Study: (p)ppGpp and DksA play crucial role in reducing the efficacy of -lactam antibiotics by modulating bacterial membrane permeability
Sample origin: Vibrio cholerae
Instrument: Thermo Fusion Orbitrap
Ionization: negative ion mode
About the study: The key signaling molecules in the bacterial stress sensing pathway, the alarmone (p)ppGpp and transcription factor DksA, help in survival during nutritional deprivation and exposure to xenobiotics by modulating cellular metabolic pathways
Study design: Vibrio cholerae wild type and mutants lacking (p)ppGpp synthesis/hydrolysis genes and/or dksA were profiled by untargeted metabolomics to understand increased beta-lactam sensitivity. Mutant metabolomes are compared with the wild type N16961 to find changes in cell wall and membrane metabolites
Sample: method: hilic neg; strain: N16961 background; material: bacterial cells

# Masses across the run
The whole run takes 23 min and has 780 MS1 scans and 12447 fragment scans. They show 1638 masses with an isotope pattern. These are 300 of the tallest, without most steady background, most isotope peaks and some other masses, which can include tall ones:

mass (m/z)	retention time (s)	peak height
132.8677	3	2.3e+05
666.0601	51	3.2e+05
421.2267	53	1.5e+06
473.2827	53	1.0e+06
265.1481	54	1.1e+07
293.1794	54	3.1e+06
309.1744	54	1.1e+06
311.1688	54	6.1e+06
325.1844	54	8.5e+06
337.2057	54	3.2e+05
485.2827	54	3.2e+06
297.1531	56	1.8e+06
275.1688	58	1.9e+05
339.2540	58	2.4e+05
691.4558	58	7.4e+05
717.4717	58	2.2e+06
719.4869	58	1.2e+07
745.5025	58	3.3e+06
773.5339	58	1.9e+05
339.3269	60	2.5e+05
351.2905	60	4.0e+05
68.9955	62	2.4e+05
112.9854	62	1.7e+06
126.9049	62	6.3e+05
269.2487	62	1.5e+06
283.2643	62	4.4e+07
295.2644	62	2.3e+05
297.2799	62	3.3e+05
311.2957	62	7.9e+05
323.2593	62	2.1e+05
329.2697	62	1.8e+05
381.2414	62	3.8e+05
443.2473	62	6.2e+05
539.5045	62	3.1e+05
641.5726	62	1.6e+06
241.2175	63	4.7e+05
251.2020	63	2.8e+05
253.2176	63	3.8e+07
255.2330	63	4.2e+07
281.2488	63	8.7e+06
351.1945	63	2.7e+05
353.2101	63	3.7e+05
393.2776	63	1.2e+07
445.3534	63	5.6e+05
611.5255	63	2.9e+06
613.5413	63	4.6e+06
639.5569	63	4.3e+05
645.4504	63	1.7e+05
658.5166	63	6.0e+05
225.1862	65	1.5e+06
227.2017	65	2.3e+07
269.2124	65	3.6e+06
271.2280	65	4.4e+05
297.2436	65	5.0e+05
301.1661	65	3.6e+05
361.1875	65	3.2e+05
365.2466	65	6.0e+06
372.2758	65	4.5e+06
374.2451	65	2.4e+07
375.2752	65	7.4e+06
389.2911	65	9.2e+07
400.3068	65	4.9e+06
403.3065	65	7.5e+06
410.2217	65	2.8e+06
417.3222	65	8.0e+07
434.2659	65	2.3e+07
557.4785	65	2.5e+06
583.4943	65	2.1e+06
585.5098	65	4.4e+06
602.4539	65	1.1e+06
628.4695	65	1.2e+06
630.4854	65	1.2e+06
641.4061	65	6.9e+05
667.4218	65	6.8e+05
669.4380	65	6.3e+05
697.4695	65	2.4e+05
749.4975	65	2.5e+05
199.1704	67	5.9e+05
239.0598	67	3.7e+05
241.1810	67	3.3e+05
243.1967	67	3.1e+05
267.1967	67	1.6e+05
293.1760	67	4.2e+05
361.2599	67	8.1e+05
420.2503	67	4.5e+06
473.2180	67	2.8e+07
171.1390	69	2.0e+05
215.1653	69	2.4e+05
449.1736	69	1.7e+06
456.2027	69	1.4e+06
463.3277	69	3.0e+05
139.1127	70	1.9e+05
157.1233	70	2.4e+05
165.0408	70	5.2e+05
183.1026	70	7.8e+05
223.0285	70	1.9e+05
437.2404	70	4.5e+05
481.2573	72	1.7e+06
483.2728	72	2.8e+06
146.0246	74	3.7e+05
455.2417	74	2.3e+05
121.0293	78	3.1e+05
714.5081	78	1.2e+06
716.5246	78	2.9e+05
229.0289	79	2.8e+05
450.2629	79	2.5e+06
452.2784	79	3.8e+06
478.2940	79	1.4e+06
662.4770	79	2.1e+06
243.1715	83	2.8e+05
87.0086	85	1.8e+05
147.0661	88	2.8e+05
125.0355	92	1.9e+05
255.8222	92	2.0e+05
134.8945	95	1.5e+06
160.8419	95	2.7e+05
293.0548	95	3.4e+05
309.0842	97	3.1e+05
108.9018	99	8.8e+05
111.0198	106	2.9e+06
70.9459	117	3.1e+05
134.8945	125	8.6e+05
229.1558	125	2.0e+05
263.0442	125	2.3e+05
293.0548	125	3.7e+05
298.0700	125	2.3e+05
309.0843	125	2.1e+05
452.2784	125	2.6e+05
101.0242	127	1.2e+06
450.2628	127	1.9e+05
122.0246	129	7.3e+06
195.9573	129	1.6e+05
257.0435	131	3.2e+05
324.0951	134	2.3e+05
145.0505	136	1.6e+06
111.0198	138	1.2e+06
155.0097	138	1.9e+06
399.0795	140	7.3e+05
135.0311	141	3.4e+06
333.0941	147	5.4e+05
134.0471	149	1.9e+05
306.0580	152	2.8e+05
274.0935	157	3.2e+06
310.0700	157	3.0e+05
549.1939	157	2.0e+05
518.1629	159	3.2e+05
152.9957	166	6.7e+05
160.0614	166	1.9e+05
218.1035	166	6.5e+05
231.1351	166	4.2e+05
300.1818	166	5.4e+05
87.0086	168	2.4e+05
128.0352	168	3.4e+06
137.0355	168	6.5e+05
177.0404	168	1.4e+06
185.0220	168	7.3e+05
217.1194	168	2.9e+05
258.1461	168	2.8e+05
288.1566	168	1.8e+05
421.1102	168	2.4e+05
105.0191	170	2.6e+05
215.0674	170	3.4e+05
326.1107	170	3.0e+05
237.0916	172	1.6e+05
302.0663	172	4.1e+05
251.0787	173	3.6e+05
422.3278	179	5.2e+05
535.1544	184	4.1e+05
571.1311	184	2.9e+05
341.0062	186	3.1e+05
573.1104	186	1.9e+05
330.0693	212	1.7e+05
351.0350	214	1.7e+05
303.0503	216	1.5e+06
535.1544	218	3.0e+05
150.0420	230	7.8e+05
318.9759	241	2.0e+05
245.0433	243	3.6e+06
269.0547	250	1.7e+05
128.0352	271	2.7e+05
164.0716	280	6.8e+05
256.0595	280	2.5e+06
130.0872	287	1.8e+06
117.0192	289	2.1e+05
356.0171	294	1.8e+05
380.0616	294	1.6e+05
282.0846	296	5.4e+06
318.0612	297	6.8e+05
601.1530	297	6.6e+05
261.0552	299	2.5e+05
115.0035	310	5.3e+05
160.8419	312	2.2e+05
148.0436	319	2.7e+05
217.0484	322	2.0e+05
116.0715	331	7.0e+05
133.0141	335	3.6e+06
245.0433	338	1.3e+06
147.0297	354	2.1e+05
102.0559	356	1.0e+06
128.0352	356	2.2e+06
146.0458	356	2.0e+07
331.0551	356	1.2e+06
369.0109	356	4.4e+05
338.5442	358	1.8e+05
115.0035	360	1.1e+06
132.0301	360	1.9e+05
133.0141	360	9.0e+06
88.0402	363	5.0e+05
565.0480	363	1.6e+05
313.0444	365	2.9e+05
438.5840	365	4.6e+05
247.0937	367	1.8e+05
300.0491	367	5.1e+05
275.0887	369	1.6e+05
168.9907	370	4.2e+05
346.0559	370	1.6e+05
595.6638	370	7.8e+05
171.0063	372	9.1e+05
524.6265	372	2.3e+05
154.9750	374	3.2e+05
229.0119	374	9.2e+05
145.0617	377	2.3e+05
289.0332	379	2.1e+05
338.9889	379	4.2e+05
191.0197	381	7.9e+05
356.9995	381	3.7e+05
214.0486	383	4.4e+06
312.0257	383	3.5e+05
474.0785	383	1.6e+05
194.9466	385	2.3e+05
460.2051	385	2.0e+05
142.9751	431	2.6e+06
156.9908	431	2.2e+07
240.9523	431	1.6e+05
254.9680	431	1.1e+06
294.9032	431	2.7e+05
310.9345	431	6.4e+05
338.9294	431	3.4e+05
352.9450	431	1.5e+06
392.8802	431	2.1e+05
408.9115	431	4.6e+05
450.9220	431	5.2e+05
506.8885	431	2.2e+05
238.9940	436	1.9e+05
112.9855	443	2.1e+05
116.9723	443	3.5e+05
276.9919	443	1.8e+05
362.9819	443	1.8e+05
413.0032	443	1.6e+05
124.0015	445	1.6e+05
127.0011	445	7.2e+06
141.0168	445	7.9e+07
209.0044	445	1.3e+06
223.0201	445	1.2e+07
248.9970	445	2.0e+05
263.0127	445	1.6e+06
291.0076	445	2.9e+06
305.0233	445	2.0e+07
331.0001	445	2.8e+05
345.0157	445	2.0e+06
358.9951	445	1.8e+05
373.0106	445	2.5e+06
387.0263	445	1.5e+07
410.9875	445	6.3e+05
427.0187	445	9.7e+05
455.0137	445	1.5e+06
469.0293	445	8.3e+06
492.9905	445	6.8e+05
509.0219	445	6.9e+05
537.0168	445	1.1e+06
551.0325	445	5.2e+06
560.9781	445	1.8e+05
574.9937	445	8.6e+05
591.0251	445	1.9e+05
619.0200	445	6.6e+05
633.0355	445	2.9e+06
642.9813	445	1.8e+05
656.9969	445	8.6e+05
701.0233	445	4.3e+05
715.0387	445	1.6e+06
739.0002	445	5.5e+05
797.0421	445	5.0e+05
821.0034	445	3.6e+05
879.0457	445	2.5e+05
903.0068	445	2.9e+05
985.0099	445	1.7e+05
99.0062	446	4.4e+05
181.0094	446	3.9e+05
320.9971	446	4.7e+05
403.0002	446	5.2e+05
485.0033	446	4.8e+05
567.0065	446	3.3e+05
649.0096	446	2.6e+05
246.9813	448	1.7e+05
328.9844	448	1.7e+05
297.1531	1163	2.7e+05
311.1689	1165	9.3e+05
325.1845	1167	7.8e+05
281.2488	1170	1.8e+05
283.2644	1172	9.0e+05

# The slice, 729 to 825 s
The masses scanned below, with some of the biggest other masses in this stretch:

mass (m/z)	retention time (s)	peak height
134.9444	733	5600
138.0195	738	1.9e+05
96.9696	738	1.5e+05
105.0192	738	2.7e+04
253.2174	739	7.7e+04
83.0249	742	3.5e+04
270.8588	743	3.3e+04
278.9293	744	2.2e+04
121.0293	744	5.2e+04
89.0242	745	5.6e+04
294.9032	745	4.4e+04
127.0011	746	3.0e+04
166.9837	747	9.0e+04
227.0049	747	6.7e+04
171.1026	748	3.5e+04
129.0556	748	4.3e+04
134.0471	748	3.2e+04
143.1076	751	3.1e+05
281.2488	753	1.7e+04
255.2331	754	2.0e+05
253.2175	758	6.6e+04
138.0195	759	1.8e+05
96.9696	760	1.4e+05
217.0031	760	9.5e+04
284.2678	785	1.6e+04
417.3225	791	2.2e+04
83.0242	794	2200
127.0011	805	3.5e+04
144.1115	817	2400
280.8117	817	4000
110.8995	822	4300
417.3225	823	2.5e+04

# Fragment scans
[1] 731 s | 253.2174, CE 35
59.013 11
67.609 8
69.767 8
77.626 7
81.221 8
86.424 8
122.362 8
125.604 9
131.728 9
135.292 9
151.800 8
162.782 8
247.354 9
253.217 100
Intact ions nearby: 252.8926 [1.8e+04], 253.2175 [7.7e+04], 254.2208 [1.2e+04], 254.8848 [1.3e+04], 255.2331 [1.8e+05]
Tentative composition C16H29O2-. This scan alone may not settle the call.

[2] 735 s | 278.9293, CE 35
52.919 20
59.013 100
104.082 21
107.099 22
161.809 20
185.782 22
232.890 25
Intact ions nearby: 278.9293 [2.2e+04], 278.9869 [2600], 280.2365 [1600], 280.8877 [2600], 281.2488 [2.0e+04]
Likely salt cluster ion: C4H6O8ClNaK-. This scan alone may not settle the call.

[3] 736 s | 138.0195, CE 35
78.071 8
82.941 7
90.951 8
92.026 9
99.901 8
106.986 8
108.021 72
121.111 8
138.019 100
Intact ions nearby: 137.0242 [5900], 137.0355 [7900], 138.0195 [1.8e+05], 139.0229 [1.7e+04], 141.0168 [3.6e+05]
[M-H]- of C6H5NO3; best candidate, uncertain: 4-Nitrophenol, O=[N+]([O-])c1ccc(O)cc1.

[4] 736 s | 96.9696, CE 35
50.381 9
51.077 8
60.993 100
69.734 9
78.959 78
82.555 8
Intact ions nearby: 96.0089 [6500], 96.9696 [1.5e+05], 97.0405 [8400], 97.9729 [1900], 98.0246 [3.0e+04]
Ion CH2ClO3-, likely [M-H]- of CH3ClO3; structure open. This scan alone may not settle the call.
Assigned peaks:
- 78.959 CClO2- (H2O lost)
- 60.993 CHO3- (HCl lost)
Chance of each structure:
- 0.19 chloromethanetriol, OC(O)(O)Cl as [M-H]-
- 0.04 Carbonic acid, O=C(O)O as [M+Cl]-
- 0.77 none of these

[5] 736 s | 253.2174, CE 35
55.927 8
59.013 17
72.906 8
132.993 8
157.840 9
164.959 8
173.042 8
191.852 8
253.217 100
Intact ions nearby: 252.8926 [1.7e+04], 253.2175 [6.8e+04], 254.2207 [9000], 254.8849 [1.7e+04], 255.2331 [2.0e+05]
Tentative composition C16H29O2-.

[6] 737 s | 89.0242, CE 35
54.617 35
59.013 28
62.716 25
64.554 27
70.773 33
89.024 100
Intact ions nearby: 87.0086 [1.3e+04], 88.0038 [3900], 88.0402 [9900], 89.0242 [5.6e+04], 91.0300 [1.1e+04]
Tentative composition C3H5O3-. May be an in-source fragment.

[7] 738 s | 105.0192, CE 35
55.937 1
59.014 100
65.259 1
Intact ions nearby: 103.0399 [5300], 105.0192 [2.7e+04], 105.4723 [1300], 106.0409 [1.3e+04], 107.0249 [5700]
Tentative composition C3H5O4-.
Assigned peaks:
- 59.014 C2H3O2- (CH2O2 lost)

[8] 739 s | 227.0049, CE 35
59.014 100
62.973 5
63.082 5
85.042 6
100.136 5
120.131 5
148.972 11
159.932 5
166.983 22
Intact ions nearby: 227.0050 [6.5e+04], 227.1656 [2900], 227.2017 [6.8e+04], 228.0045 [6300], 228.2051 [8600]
Not annotated. The spectrum may be mixed.

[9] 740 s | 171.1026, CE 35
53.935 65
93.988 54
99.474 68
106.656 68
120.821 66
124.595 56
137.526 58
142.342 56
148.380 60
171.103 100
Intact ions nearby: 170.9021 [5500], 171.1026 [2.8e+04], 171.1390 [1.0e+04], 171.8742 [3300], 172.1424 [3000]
Tentative composition C9H15O3-. This scan alone may not settle the call. Some main peaks are unassigned, so the spectrum may be mixed.

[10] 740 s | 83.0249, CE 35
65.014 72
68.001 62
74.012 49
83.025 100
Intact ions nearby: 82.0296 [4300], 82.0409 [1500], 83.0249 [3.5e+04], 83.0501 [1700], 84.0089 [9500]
Tentative composition C3H3N2O-.
Assigned peaks:
- 83.025 C3H3N2O- (precursor)
- 68.001 C2N2O-•
- 65.014 C3HN2- (H2O lost)
Chance of each structure for C3H4N2O [M-H]-:
- 0.08 N-cyanoacetamide, CC(=O)NC#N
- 0.05 2-hydroxyiminopropanenitrile, CC(C#N)=NO
- 0.87 none of these

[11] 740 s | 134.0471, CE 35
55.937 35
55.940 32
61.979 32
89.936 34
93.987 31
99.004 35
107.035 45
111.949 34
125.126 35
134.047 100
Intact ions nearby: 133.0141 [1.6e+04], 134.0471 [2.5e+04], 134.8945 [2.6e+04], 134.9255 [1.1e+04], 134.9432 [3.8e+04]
Tentative composition C5H4N5-. Some main peaks are unassigned, so the spectrum may be mixed.

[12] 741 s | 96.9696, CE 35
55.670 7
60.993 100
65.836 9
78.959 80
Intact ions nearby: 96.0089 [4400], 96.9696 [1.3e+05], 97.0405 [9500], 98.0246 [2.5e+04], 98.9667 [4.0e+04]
Ion CH2ClO3-, likely [M-H]- of CH3ClO3; structure open. This scan alone may not settle the call.
Assigned peaks:
- 78.959 CClO2- (H2O lost)
- 60.993 CHO3- (HCl lost)
Chance of each structure:
- 0.19 chloromethanetriol, OC(O)(O)Cl as [M-H]-
- 0.04 Carbonic acid, O=C(O)O as [M+Cl]-
- 0.77 none of these

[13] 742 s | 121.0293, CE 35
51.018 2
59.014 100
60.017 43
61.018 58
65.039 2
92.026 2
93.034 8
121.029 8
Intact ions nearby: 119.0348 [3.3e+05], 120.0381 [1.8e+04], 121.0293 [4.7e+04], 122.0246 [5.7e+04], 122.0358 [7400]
Ion C7H5O2-, likely [M-H]- of C7H6O2; structure open. Some main peaks are unassigned, so the spectrum may be mixed.

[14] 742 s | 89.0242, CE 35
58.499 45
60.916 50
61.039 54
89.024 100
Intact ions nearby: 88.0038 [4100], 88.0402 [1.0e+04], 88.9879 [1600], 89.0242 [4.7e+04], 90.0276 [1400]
Ion formula C3H5O3-; adduct and structure open. May be an in-source fragment. Some main peaks are unassigned, so the spectrum may be mixed.

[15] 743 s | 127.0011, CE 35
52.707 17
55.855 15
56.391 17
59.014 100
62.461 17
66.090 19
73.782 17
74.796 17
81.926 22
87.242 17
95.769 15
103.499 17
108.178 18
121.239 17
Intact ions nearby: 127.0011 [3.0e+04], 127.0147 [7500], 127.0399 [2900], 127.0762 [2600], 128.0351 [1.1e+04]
Tentative composition C3H4NaO4-. Another ion of the same compound would help confirm this. Some main peaks are unassigned, so the spectrum may be mixed.

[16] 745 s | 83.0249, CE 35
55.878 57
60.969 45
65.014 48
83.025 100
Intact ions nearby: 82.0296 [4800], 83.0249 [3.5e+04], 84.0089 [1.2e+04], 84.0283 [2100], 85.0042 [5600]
Tentative composition C3H3N2O-. This scan alone may not settle the call.

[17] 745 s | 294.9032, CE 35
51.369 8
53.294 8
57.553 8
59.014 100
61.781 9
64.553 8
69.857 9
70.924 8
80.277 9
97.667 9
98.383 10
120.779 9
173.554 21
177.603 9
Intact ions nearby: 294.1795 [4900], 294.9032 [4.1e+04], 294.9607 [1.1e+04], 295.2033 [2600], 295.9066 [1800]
Likely salt cluster ion: C4H6O8ClK2-. This scan alone may not settle the call.

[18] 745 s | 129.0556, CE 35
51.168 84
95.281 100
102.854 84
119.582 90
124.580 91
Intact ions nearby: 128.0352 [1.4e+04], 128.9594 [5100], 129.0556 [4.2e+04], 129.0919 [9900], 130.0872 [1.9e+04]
Ion formula C6H9O3-; adduct and structure open. This scan alone may not settle the call. Some main peaks are unassigned, so the spectrum may be mixed.

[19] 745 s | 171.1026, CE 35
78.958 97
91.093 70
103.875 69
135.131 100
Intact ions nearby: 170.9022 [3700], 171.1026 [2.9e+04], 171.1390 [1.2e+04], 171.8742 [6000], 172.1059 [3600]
Tentative composition C9H15O3-. Some main peaks are unassigned, so the spectrum may be mixed.

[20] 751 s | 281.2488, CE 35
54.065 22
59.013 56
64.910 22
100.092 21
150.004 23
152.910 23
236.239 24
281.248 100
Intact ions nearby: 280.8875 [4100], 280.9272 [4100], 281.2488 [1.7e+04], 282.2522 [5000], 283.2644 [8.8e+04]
Tentative composition C18H33O2-.

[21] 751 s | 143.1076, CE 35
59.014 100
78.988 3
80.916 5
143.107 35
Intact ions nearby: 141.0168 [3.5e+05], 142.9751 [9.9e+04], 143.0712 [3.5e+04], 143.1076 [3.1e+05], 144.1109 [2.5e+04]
Ion C8H15O2-, likely [M-H]- of C8H16O2; structure open.
Assigned peaks:
- 143.107 C8H15O2- (precursor)
- 59.014 C2H3O2- (C6H12 lost)
Chance of each structure for C8H16O2 [M-H]-:
- 0.25 Hexyl acetate, CCCCCCOC(C)=O
- 0.75 none of these

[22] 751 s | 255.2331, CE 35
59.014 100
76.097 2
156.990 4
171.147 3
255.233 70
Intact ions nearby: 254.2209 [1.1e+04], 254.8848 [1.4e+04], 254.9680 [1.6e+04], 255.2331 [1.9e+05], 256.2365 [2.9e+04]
Ion C16H31O2-, likely [M-H]- of C16H32O2; structure open.
Assigned peaks:
- 255.233 C16H31O2- (precursor)
- 59.014 C2H3O2- (C14H28 lost)
Chance of each structure for C16H32O2 [M-H]-:
- 0.05 tetradecan-2-yl acetate, CCCCCCCCCCCCC(C)OC(C)=O
- 0.05 Tetradecyl acetate, CCCCCCCCCCCCCCOC(C)=O
- 0.03 tetradecan-6-yl acetate, CCCCCCCCC(CCCCC)OC(C)=O
- 0.87 none of these

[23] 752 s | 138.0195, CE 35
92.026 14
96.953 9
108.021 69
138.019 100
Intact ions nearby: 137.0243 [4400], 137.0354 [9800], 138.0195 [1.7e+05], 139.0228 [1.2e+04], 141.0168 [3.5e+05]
Ion C6H4NO3-, likely [M-H]- of C6H5NO3; structure open.

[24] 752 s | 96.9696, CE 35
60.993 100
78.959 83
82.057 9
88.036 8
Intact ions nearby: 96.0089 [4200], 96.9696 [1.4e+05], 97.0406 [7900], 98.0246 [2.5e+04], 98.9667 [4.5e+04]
Ion CH2ClO3-, likely [M-H]- of CH3ClO3; structure open. This scan alone may not settle the call.
Assigned peaks:
- 78.959 CClO2- (H2O lost)
- 60.993 CHO3- (HCl lost)
Chance of each structure:
- 0.21 chloromethanetriol, OC(O)(O)Cl as [M-H]-
- 0.06 Carbonic acid, O=C(O)O as [M+Cl]-
- 0.73 none of these

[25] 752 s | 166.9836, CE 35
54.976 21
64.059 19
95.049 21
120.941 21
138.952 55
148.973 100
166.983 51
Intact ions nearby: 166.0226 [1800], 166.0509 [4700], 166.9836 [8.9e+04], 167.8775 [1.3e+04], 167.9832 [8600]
Reads as inorganic or metal-containing ion. This scan alone may not settle the call.

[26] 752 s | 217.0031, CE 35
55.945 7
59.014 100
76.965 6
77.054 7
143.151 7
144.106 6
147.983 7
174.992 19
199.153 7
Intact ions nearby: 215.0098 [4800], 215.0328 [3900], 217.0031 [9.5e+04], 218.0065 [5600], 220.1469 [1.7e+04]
Formula candidates: C4H11O6P2- 0.08. Mass differences fit C2H2O to 174.992.

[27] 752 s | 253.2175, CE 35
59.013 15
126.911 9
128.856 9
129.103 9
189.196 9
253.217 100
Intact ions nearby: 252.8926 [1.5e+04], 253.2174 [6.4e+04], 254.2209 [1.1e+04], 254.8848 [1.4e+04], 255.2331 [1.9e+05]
Tentative composition C16H29O2-.

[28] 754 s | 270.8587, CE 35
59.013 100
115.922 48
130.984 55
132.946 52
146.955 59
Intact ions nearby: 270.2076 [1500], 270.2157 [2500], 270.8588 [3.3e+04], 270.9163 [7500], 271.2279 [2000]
Reads as inorganic or metal-containing ion.

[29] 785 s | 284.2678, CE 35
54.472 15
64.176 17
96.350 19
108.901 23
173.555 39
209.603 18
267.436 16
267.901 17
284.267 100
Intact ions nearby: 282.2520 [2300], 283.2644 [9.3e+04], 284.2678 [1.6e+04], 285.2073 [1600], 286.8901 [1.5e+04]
Tentative composition C18H35O2-. The selected precursor is its M+1 isotope peak.

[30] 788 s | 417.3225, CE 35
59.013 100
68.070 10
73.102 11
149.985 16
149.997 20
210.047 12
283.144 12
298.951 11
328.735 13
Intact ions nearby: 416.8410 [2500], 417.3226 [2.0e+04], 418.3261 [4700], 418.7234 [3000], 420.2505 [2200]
Tentative composition C23H45O6-. This scan alone may not settle the call.
Assigned peaks:
- 73.102 C5H13-
- 59.013 C2H3O2-

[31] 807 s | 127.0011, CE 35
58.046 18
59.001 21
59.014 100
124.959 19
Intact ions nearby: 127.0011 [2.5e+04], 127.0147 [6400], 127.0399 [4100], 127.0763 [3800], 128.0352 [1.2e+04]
Ion formula C3H4NaO4-; adduct and structure open. Another ion of the same compound would help confirm this.
Assigned peaks:
- 59.014 C2H3O2- (CHNaO2 lost)

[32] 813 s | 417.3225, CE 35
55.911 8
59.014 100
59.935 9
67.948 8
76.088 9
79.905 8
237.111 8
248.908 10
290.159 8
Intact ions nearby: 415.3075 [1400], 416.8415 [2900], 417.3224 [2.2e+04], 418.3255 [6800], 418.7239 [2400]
Tentative composition C23H45O6-.
Assigned peaks:
- 59.014 C2H3O2-

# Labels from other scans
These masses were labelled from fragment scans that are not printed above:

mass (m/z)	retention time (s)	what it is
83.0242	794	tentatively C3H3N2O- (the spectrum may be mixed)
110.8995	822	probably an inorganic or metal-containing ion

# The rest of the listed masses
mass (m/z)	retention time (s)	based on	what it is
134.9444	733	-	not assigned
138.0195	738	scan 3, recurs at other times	tentatively 4-Nitrophenol, C6H5NO3 [M-H]-, usually a lab contaminant (perhaps background, or a peak's tail)
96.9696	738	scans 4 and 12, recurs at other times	probably CH3ClO3 [M-H]- (perhaps background, or a peak's tail)
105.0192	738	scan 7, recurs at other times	tentatively C3H5O4- (perhaps background, or a peak's tail)
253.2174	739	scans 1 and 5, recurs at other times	tentatively C16H29O2- (perhaps background, or a peak's tail)
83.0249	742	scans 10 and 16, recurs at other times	tentatively C3H3N2O- (perhaps background, or a peak's tail)
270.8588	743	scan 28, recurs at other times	probably an inorganic or metal-containing ion (perhaps background, or a peak's tail)
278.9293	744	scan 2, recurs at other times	probably a salt cluster ion (perhaps background, or a peak's tail)
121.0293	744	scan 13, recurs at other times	probably C7H6O2 [M-H]- (the spectrum may be mixed) (perhaps background, or a peak's tail)
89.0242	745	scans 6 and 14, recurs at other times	tentatively C3H5O3- (perhaps background, or a peak's tail)
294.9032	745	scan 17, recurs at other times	probably a salt cluster ion (perhaps background, or a peak's tail)
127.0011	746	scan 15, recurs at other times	tentatively C3H4NaO4- (the spectrum may be mixed) (perhaps background, or a peak's tail)
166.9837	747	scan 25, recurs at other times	probably an inorganic or metal-containing ion (perhaps background, or a peak's tail)
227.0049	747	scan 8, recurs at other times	not assigned (perhaps background, or a peak's tail)
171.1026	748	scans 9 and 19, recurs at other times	tentatively C9H15O3- (the spectrum may be mixed) (perhaps background, or a peak's tail)
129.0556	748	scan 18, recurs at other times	probably C6H9O3- (the spectrum may be mixed) (perhaps background, or a peak's tail)
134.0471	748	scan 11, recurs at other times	tentatively C5H4N5- (the spectrum may be mixed) (perhaps background, or a peak's tail)
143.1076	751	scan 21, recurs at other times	probably C8H16O2 [M-H]- (perhaps background, or a peak's tail)
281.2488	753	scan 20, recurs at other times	tentatively C18H33O2- (perhaps background, or a peak's tail)
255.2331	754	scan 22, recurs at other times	probably C16H32O2 [M-H]- (perhaps background, or a peak's tail)
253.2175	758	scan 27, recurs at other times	tentatively C16H29O2- (perhaps background, or a peak's tail)
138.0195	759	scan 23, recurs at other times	probably C6H5NO3 [M-H]- (perhaps background, or a peak's tail)
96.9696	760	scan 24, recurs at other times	probably CH3ClO3 [M-H]- (perhaps background, or a peak's tail)
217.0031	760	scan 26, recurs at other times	not assigned (perhaps background, or a peak's tail)
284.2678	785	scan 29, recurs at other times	perhaps an isotope peak of C18H35O2- (perhaps background, or a peak's tail)
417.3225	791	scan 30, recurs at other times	tentatively C23H45O6- (perhaps background, or a peak's tail)
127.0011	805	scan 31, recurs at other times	probably C3H4NaO4- (perhaps background, or a peak's tail)
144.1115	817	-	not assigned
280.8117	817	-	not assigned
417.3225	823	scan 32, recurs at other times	tentatively C23H45O6- (perhaps background, or a peak's tail)